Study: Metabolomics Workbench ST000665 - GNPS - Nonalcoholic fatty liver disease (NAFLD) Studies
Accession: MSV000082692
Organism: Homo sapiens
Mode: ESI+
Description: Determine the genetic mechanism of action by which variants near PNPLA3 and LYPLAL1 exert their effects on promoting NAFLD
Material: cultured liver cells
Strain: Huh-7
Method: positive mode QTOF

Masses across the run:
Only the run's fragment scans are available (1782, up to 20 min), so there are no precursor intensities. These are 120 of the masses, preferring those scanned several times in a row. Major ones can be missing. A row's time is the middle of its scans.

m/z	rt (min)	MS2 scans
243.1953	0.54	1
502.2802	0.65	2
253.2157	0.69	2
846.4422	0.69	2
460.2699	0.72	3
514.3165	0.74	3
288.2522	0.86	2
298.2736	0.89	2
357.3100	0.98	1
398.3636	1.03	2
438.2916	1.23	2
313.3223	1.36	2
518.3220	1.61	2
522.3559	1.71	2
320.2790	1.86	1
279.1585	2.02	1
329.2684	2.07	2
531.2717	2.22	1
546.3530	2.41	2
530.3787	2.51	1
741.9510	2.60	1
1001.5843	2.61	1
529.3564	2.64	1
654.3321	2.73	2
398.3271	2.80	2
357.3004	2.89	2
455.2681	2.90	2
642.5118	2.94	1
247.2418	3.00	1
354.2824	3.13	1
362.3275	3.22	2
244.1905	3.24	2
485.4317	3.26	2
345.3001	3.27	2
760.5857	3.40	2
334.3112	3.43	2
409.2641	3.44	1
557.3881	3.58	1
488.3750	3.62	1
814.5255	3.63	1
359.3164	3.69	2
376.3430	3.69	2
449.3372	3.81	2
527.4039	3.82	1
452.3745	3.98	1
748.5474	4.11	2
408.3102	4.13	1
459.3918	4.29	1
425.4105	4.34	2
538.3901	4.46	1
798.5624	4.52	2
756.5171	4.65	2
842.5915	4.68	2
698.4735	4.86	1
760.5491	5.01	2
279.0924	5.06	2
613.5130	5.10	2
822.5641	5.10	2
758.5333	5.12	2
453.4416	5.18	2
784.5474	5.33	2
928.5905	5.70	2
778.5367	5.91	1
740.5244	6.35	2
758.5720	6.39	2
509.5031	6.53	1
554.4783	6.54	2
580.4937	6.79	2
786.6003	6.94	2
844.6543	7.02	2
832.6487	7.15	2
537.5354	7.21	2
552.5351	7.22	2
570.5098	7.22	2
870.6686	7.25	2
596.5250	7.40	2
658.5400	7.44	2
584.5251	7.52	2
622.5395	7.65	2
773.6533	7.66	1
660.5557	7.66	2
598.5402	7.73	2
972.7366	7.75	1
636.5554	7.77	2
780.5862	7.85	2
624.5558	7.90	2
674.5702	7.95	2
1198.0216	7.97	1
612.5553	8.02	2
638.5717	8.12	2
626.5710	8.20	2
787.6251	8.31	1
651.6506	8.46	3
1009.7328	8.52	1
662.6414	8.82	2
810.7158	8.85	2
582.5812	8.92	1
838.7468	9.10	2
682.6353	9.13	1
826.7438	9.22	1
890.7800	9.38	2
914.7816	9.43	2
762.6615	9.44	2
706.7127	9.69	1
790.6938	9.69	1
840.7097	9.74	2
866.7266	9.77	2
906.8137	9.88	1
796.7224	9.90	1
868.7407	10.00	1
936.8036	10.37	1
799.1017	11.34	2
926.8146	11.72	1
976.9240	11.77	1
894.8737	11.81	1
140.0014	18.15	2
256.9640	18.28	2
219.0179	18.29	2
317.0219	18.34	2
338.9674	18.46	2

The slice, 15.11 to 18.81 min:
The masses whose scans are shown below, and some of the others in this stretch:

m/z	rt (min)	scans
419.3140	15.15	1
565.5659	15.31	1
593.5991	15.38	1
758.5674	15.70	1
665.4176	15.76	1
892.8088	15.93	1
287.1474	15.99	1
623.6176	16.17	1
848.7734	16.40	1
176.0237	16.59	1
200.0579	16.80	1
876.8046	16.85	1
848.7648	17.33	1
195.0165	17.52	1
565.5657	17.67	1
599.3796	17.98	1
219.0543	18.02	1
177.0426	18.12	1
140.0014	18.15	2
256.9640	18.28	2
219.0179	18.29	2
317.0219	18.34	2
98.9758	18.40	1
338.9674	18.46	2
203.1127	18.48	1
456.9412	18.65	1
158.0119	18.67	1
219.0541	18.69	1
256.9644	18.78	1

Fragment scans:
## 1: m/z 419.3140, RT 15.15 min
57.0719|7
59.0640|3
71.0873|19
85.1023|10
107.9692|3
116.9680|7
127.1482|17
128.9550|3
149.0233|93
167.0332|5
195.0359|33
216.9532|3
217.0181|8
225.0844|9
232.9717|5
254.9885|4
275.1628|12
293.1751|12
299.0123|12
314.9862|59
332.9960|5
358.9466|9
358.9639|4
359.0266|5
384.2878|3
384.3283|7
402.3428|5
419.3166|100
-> [M+H]+ of C26H42O4; probably Diisononyl phthalate, CC(C)CCCCCCOC(=O)c1ccccc1C(=O)OCCCCCCC(C)C or a near isomer.

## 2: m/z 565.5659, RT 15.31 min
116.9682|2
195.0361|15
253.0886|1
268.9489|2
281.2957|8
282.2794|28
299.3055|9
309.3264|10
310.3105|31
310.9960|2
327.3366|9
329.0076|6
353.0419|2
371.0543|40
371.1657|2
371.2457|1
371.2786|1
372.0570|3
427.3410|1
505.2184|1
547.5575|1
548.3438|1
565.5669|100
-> Ion formula probably C36H73N2O2+. This spectrum alone may not be enough to confirm it. Confidence 0.78.
Possible structures for C36H72N2O2 [M+H]+ (probability):
N-[2-(hexadecanoylamino)ethyl]octadecanamide, CCCCCCCCCCCCCCCCCC(=O)NCCNC(=O)CCCCCCCCCCCCCCC, p=11%
CCCCCCCCCCCCCCCC(=O)NCCN(CC)C(=O)CCCCCCCCCCCCCCC (in silico), p=5%
not listed, p=84%
Peak assignments:
281.2957 C18H37N2+
282.2794 C18H36NO+
299.3055 C18H39N2O+
309.3264 C20H41N2+
310.3105 C20H40NO+
327.3366 C20H43N2O+
565.5669 precursor

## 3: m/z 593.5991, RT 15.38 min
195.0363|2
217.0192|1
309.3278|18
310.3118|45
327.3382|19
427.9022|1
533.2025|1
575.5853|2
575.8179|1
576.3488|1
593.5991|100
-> [M+H]+ of C38H76N2O2; a weak lead is CCCCCCCCCCCCCCCCCC(=O)NCCNC(=O)CCCCCCCCCCCCCCCCC or something close to it. Confidence 0.52. Likely class: Fatty Acyls.
Possible structures for C38H76N2O2 [M+H]+ (probability):
CCCCCCCCCCCCCCCCCC(=O)NCCNC(=O)CCCCCCCCCCCCCCCCC, p=44%
not listed, p=56%
Peak assignments:
309.3278 C20H41N2+
310.3118 C20H40NO+
327.3382 C20H43N2O+
593.5991 precursor

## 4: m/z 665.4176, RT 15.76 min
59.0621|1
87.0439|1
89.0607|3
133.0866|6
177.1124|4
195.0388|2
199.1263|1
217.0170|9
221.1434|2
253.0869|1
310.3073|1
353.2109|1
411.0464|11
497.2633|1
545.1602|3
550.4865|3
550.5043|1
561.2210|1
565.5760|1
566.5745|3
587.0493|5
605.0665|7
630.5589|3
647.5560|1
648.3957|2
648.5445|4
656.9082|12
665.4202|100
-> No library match. No formula scored well. Neutral losses: NH3 to 648.3957. Low-mass fragments fit 89.0607 C4H9O2+. Commonly read as 89.0607 (polyethylene glycol unit), though other structures fit.

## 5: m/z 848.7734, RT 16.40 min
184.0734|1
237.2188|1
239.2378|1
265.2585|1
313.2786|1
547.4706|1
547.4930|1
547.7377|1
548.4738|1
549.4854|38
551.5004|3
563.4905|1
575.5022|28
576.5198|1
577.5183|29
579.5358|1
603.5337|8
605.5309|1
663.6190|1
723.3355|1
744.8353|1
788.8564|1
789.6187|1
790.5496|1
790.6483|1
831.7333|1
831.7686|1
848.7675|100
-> Level 3: TG 50:2 | C53H98O6 | [M+NH4]+.
Peak assignments:
575.5022 C37H67O4+
577.5183 C37H69O4+
603.5337 C39H71O4+
848.7675 precursor

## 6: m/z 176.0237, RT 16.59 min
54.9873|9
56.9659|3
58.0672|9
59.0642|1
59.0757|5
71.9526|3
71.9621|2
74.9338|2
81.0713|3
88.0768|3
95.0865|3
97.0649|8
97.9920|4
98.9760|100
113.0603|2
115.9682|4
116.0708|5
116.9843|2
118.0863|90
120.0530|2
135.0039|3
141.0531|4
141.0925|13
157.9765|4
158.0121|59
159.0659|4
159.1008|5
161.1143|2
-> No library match. No formula scored well.

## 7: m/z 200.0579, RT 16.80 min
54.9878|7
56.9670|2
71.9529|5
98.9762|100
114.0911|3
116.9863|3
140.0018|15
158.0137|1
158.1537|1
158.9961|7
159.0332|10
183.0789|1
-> Probably not a sample metabolite as such: calcium adduct ion, CaC7H14NO3+. Confidence 0.58.

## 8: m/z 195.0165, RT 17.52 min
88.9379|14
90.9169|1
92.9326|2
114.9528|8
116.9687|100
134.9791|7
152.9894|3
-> Reads as inorganic or metal-containing ion. Confidence 0.80.

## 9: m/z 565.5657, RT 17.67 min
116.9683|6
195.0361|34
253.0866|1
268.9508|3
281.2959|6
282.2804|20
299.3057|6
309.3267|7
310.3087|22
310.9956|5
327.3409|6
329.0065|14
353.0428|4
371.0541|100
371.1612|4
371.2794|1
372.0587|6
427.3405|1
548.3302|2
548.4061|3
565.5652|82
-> Ion formula probably C36H73N2O2+. This spectrum alone may not be enough to confirm it. Some main peaks are unassigned, so the spectrum may be mixed.

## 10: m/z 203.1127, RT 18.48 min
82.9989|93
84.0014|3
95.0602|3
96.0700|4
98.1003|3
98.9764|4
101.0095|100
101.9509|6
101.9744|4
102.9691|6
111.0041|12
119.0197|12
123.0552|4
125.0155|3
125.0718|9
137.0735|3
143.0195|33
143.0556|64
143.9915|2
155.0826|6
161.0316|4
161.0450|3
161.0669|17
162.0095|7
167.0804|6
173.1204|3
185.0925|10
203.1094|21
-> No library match. No formula scored well. Neutral losses: C3H6 to 161.0669.

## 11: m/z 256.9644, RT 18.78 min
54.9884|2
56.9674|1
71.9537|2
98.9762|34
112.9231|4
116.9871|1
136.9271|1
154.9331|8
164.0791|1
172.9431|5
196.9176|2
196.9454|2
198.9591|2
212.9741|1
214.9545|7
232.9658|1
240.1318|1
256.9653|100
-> Reads as inorganic or metal-containing ion. Confidence 0.80.

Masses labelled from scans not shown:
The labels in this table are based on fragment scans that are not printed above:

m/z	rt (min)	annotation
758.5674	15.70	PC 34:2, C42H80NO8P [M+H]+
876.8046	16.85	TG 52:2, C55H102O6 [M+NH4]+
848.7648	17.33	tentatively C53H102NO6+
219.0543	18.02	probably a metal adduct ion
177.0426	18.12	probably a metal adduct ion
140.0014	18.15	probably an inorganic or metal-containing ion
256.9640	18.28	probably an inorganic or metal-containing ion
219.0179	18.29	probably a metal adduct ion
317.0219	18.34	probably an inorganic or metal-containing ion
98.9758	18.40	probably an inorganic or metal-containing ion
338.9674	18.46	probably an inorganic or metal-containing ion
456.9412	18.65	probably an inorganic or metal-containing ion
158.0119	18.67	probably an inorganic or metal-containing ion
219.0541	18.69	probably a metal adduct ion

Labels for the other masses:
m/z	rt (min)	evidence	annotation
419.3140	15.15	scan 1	likely Diisononyl phthalate or an isomer, C26H42O4 [M+H]+, usually a lab contaminant
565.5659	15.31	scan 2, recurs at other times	tentatively C36H73N2O2+ (perhaps background, or a peak's tail)
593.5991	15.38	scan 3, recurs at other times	tentatively CCCCCCCCCCCCCCCCCC(=O)NCCNC(=O)CCCCCCCCCCCCCCCCC or an isomer, C38H76N2O2 [M+H]+, usually a lab contaminant (perhaps background, or a peak's tail)
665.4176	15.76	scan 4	no label
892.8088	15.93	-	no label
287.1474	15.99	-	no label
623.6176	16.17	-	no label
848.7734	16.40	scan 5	TG 50:2, C53H98O6 [M+NH4]+
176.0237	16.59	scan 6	no label
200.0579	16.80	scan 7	probably a calcium adduct ion
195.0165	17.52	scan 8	probably an inorganic or metal-containing ion
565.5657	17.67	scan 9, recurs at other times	tentatively C36H73N2O2+ (the spectrum may be mixed) (perhaps background, or a peak's tail)
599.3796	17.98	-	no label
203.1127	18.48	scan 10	no label
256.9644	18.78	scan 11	probably an inorganic or metal-containing ion